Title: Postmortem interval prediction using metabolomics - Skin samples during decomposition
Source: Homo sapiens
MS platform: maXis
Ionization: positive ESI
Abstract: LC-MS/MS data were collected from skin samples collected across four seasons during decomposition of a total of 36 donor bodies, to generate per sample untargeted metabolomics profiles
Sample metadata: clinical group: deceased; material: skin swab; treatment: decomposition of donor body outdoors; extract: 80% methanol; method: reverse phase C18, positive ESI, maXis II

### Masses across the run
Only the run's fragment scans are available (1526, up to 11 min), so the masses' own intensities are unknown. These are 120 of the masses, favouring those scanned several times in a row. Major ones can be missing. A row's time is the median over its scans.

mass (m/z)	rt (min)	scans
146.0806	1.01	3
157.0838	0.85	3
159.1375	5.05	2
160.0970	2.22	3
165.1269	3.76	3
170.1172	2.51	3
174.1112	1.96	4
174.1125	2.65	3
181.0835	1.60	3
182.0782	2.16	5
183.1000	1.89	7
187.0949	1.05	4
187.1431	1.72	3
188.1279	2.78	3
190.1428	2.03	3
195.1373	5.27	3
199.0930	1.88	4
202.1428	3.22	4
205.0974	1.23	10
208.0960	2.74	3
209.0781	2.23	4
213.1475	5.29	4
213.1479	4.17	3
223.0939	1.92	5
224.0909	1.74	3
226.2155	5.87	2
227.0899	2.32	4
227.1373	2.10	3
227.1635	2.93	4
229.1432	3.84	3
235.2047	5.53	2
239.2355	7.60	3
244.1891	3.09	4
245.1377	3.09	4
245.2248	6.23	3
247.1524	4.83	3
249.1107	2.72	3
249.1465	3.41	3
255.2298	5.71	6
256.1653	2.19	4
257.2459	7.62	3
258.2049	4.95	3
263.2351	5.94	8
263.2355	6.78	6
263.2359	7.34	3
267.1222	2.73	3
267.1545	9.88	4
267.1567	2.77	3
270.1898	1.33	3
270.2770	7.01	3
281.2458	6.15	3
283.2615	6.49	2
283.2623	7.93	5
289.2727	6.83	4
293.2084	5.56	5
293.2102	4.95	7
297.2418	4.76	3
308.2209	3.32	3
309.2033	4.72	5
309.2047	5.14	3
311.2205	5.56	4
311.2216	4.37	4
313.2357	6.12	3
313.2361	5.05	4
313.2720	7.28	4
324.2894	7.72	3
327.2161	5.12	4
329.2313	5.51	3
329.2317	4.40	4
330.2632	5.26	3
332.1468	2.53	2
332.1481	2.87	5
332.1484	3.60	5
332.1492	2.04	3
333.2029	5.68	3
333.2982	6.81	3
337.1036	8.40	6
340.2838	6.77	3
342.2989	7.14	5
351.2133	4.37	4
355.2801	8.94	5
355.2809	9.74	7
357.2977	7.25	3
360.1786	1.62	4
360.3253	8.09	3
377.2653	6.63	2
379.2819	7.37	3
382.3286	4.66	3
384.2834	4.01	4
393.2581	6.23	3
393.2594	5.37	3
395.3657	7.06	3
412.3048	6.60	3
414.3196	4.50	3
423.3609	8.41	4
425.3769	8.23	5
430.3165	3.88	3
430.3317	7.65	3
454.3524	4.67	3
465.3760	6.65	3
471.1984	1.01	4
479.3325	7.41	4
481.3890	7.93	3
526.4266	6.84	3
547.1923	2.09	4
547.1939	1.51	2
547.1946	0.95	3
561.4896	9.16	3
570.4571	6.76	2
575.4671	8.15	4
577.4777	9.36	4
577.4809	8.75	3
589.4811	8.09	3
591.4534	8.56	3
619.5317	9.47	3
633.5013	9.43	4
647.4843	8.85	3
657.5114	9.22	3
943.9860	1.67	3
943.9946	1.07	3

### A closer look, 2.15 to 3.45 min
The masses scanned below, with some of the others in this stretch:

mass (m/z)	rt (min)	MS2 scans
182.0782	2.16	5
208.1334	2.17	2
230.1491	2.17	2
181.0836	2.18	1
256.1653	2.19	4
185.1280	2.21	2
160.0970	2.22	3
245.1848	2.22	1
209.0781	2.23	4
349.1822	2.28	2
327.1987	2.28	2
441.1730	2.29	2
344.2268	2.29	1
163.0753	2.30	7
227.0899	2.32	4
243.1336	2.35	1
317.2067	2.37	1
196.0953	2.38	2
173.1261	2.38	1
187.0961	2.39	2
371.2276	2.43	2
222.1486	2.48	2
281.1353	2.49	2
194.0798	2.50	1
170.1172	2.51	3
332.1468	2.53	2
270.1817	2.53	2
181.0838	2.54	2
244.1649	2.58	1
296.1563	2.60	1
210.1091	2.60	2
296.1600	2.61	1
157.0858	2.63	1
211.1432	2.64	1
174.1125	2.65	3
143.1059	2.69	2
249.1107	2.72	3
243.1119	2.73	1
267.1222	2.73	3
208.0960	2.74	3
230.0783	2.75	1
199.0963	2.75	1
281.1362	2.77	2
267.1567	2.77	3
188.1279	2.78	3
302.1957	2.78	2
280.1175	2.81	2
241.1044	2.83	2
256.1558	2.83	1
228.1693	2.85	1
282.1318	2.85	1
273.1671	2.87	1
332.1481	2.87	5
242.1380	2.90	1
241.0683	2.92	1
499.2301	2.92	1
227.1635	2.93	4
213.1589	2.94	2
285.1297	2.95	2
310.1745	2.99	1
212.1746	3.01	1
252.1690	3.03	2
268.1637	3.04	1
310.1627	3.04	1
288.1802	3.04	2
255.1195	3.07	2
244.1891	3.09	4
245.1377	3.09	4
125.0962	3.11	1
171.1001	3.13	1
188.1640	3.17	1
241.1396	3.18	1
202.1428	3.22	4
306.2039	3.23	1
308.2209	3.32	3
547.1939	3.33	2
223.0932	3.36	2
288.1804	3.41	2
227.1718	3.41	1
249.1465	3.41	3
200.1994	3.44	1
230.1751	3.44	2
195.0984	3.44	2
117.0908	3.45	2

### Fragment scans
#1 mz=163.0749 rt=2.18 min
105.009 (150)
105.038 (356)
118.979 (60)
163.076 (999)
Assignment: Composition C10H11O2+; not identified further. This scan alone may not settle the call.

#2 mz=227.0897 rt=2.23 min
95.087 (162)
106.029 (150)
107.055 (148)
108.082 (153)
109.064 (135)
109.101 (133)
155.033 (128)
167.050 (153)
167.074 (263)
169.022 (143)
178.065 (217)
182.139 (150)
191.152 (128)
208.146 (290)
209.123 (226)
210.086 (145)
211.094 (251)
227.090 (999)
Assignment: Tentative composition C11H15O5+. This scan alone may not settle the call. Much of the strong signal is not assigned to this ion.

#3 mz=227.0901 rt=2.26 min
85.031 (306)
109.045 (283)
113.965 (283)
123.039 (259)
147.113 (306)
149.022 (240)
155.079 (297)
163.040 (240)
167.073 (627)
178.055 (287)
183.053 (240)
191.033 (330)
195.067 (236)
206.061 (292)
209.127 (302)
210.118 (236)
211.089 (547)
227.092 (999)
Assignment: Composition C11H15O5+; not identified further. This scan alone may not settle the call. Much of the strong signal is not assigned to this ion.

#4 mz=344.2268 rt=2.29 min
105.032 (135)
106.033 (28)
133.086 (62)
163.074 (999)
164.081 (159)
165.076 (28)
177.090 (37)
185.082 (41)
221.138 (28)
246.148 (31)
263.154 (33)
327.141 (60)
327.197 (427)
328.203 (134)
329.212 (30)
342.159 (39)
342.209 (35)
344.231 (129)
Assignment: Likely heptaethylene glycol, OCCOCCOCCOCCOCCOCCOCCO (C14H30O8, [M+NH4]+). This scan alone may not settle the call.
Assigned peaks:
  344.231 C14H34NO8+ (precursor)
  185.082 C9H13O4+
  163.074 C10H11O2+
  133.086 C6H13O3+ (piece *CCOCCOCCO)
  105.032 C7H5O+
Structure candidates for C14H30O8 [M+NH4]+, most likely first:
  heptaethylene glycol, OCCOCCOCCOCCOCCOCCOCCO 0.86
  none of these 0.14

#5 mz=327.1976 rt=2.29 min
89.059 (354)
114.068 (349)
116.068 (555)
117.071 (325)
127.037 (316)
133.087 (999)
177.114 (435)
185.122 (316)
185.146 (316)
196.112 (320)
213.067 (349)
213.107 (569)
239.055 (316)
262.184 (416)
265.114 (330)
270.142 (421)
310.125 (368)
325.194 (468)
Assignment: Appears at about the same time as scan 4, and together they fit one molecule, C14H30O8, as [M+NH4]+ there and [M+H]+ here. So this ion is probably C14H31O8+.

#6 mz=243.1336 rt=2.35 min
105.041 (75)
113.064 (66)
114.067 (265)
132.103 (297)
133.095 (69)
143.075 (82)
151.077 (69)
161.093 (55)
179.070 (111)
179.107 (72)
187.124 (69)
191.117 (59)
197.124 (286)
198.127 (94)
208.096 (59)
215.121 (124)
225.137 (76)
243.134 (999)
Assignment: Tentative composition C11H19N2O4+. This scan alone may not settle the call.

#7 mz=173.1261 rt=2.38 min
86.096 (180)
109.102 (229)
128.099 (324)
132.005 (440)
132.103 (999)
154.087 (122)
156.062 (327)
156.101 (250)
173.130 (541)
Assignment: Losses from the precursor: NH3 to 156.101. Small ions: 86.096 C5H12N+. Possible markers: 86.096 (leucine or isoleucine immonium).

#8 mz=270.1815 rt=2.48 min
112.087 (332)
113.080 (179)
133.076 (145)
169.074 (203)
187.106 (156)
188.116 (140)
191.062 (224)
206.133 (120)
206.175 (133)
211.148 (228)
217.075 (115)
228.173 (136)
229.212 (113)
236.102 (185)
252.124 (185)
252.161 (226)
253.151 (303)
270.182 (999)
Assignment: Losses from the precursor: C2H2O to 228.173.

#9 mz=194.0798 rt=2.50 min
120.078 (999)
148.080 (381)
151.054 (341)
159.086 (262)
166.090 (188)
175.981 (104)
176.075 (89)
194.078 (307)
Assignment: Tentative composition C10H12NO3+. This scan alone may not settle the call.

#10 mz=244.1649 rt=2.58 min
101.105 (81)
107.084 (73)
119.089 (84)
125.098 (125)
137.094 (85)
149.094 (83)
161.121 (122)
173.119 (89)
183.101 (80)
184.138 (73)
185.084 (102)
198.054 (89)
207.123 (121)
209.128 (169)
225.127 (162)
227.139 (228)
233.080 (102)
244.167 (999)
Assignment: Losses from the precursor: NH3 to 227.139, H2O + NH3 to 209.128. Small ions: 125.098 C8H13O+.

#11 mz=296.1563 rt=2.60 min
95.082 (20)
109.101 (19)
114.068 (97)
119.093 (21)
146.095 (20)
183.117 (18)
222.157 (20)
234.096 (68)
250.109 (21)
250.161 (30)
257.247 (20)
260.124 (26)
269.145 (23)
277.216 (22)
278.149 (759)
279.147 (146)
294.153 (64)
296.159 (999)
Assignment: Tentative composition C14H22N3O4+. This scan alone may not settle the call.
Assigned peaks:
  296.159 C14H22N3O4+ (precursor)
  278.149 C14H20N3O3+ (loss of H2O)

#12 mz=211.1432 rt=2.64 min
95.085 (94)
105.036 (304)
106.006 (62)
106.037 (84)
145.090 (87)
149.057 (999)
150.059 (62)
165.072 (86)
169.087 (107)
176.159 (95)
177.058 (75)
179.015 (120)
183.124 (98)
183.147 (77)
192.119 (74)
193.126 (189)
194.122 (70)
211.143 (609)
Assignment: Tentative composition C11H19N2O2+.

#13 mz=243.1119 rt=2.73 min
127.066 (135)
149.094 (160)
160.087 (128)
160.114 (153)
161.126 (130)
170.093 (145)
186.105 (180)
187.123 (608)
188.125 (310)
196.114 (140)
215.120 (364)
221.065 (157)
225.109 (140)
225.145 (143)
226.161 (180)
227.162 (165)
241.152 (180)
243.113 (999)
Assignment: Tentative composition C14H15N2O2+.

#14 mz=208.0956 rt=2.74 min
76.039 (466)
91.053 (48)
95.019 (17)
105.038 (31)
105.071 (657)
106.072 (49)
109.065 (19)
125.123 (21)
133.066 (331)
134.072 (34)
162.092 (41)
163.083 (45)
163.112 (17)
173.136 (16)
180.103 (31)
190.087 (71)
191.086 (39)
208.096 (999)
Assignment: Formula C11H13NO3, ion [M+H]+. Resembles Phenylpropionylglycine (C(=O)(O)CNC(=O)CCc1ccccc1) but not peak for peak; possibly an isomer.
Assigned peaks:
  208.096 C11H14NO3+ (precursor)
  190.087 C11H12NO2+ (loss of H2O)
  133.066 C9H9O+ (loss of C2H5NO2)
  105.071 C8H9+
  91.053 C7H7+
  76.039 C2H6NO2+

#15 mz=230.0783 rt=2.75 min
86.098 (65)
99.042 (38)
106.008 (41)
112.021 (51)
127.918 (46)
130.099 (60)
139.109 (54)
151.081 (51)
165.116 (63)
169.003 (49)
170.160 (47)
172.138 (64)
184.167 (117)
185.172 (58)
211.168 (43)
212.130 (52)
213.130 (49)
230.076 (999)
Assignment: Elutes with scan 14, and together they fit one molecule, C11H13NO3, as [M+H]+ there and [M+Na]+ here. So this ion is probably C11H13NNaO3+.

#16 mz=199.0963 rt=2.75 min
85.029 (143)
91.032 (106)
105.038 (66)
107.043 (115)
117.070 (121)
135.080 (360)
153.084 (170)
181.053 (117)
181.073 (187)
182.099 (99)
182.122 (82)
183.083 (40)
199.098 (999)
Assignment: Tentative composition C10H15O4+. This scan alone may not settle the call.

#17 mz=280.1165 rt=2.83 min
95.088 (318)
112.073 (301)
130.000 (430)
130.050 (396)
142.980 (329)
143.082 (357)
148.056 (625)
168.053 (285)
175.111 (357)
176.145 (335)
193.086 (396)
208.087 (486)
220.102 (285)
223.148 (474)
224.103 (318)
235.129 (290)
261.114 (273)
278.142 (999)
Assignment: Tentative composition C14H18NO5+. This scan alone may not settle the call. Much of the strong signal is not assigned to this ion.

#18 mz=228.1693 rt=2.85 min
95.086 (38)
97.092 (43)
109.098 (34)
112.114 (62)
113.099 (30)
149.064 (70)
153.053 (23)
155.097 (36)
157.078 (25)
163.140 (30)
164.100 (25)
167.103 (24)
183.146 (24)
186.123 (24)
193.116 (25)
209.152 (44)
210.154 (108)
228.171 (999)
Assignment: Losses from the precursor: C3H6 to 186.123. Small ions: 95.086 C7H11+.

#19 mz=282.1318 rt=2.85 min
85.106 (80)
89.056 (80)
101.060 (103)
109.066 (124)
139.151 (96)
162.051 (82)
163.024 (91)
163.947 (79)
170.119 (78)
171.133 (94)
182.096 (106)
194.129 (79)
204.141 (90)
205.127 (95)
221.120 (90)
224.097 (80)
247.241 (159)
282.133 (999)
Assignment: Tentative composition C12H21NNaO5+. Another ion of the same compound would help confirm this.

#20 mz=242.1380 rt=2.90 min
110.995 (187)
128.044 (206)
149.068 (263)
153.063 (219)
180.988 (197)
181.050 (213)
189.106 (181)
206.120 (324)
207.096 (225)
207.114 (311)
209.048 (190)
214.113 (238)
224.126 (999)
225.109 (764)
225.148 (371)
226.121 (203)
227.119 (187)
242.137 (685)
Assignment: Tentative composition C12H20NO4+.

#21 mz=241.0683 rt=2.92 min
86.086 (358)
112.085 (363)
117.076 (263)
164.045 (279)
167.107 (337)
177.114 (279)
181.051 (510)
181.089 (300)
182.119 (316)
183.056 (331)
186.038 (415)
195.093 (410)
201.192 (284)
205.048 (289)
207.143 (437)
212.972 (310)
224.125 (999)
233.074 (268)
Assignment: Losses from the precursor: 2 H2O to 205.048.

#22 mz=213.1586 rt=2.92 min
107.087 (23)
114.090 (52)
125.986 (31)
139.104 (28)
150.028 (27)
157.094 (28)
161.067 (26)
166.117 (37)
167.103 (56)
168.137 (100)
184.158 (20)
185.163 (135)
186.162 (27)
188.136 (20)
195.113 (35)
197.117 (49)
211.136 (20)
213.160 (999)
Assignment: Tentative composition C11H21N2O2+. This scan alone may not settle the call.

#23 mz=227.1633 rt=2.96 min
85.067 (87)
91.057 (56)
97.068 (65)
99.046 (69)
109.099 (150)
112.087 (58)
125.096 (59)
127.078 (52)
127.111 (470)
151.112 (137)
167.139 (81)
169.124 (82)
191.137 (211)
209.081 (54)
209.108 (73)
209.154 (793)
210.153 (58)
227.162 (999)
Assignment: C13H23O3+; most likely C13H22O3 as [M+H]+. No structure assigned.
Assigned peaks:
  227.162 C13H23O3+ (precursor)
  209.154 C13H21O2+ (loss of H2O)
  169.124 C10H17O2+ (loss of C3H6O)
  151.112 C10H15O+ (loss of C3H8O2)
  127.111 C8H15O+
  125.096 C8H13O+

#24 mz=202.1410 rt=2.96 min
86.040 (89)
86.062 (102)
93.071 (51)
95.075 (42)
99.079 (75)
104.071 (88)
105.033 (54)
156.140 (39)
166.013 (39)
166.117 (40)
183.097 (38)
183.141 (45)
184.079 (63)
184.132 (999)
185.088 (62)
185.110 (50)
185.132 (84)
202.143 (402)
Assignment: Tentative composition C10H20NO3+. This scan alone may not settle the call.
Assigned peaks:
  202.143 C10H20NO3+ (precursor)
  184.132 C10H18NO2+ (loss of H2O)
  105.033 C7H5O+
  104.071 C4H10NO2+ (loss of C6H10O)
  99.079 C6H11O+
  93.071 C7H9+
  86.062 C4H8NO+

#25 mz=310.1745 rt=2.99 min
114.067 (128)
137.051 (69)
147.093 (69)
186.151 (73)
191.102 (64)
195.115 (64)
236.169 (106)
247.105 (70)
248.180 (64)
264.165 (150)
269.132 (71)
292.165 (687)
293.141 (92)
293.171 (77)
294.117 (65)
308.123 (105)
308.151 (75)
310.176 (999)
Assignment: Ranked ion formulas (unconfirmed): C15H24N3O4+ 0.80. Top candidate: [M+H]+ of C15H23N3O4. Under C15H24N3O4+: fragments: 292.165 C15H22N3O3+, 247.105 C13H15N2O3+, 195.115 C10H15N2O2+, 191.102 C7H15N2O4+, 186.151 C10H20NO2+, 147.093 C9H11N2+. Losses from the precursor: H2O to 292.165.

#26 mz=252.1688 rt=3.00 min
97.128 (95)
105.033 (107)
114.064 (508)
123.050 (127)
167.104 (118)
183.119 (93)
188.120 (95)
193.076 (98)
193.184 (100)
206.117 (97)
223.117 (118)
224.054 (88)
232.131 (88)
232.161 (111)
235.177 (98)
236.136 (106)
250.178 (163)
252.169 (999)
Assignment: No confident match or formula.

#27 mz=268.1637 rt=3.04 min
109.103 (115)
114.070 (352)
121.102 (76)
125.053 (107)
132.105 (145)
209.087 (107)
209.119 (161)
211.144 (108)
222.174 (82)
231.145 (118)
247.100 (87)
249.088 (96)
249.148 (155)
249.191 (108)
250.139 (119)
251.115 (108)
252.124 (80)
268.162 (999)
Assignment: Small ions: 121.102 C9H13+, 109.103 C8H13+.

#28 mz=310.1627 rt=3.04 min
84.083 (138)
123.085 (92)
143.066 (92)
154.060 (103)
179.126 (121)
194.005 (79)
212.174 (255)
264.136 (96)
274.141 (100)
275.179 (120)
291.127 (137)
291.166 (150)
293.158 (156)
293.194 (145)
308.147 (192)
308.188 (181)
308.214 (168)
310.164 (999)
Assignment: Losses from the precursor: 2 H2O to 274.141.

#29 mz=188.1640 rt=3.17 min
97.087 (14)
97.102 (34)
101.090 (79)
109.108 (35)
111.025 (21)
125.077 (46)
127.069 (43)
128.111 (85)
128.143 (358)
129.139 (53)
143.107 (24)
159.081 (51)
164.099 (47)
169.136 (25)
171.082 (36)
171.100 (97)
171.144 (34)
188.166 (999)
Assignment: Composition C10H22NO2+; not identified further. This scan alone may not settle the call.

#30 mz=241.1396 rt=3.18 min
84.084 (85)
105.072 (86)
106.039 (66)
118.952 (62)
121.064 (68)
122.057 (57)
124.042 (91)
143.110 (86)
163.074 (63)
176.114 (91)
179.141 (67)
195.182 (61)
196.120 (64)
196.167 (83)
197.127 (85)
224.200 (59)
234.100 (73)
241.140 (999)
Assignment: Losses from the precursor: CH3NO to 196.120.

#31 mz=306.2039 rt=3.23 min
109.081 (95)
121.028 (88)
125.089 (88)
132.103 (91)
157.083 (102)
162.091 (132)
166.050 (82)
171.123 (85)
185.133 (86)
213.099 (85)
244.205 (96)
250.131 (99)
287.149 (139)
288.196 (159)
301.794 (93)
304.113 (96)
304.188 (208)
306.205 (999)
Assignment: Tentative composition C18H28NO3+. This scan alone may not settle the call.

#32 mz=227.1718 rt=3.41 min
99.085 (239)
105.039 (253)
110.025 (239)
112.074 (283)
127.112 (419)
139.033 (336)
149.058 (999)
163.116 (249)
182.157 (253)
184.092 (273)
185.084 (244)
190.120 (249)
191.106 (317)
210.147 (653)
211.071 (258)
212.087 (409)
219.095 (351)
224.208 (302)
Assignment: Losses from the precursor: NH3 to 210.147.

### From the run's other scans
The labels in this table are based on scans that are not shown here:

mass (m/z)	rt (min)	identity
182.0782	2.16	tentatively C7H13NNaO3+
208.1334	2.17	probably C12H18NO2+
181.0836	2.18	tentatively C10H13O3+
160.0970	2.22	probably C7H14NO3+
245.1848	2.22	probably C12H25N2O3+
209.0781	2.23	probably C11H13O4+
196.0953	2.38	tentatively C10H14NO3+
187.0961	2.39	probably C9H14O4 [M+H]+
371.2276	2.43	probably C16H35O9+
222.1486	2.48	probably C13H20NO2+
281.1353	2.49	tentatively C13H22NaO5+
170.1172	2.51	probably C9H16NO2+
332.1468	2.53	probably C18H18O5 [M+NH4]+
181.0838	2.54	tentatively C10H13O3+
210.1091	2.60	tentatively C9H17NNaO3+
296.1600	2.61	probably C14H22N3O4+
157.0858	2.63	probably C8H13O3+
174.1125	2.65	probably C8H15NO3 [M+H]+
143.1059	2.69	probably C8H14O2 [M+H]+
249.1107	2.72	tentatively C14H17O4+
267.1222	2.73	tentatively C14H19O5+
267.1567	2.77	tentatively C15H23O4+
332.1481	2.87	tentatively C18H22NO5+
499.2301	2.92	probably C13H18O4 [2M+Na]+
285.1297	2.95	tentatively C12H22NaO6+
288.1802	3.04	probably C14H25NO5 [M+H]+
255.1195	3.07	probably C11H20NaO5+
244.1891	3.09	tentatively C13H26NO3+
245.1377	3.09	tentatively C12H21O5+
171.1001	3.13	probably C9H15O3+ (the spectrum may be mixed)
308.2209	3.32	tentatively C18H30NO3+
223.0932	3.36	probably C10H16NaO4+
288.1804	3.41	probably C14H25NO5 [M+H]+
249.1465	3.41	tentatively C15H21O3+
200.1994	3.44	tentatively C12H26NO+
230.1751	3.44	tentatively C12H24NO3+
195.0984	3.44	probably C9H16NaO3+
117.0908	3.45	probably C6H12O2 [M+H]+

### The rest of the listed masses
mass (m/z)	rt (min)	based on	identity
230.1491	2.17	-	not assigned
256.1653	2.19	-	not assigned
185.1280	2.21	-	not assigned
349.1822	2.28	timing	probably [M+Na]+ of the molecule that gives 344.2268 (likely heptaethylene glycol), usually a lab contaminant
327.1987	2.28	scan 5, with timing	probably [M+H]+ of the molecule that gives 344.2268 (likely heptaethylene glycol), usually a lab contaminant
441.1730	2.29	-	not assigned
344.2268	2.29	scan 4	likely heptaethylene glycol, C14H30O8 [M+NH4]+, usually a lab contaminant
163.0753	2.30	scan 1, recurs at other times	probably C10H11O2+ (perhaps background, or a peak's tail)
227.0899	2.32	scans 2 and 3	tentatively C11H15O5+ (the spectrum may be mixed)
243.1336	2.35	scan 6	tentatively C11H19N2O4+
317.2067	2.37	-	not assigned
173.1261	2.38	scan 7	not assigned
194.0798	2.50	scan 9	tentatively C10H12NO3+
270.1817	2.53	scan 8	not assigned
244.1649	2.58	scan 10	not assigned
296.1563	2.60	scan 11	tentatively C14H22N3O4+
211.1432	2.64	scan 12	tentatively C11H19N2O2+
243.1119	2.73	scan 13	tentatively C14H15N2O2+
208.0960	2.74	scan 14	tentatively Phenylpropionylglycine or an isomer, C11H13NO3 [M+H]+
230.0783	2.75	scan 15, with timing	probably [M+Na]+ of the molecule that gives 208.0960 (tentatively Phenylpropionylglycine or an isomer)
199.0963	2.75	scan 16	tentatively C10H15O4+
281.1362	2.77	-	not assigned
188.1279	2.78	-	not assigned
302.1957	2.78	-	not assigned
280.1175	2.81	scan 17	tentatively C14H18NO5+ (the spectrum may be mixed)
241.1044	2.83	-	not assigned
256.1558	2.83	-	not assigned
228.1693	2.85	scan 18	not assigned
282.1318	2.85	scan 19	tentatively C12H21NNaO5+
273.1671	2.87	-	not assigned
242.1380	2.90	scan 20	tentatively C12H20NO4+
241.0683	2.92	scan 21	not assigned
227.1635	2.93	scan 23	probably C13H22O3 [M+H]+
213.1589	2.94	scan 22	tentatively C11H21N2O2+
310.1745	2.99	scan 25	not assigned
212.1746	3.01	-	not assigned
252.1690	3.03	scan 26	not assigned
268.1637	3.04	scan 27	not assigned
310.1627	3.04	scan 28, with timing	probably [M+Na]+ of the molecule that gives 288.1802 (C14H25NO5)
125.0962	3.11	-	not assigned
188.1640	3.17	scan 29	probably C10H22NO2+
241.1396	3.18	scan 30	not assigned
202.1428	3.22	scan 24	tentatively C10H20NO3+
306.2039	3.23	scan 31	tentatively C18H28NO3+
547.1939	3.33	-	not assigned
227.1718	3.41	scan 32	not assigned

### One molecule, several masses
- At 2.29 min, 3 masses probably come from one molecule, likely heptaethylene glycol (C14H30O8), usually a lab contaminant: 344.2268 [M+NH4]+, 327.1987 [M+H]+ and 349.1822 [M+Na]+.
- At 2.74 min, 2 masses probably come from one molecule, tentatively Phenylpropionylglycine or an isomer (C11H13NO3): 208.0960 [M+H]+ and 230.0783 [M+Na]+.
- At 3.04 min, 2 masses probably come from one molecule, C14H25NO5: 288.1802 [M+H]+ and 310.1627 [M+Na]+.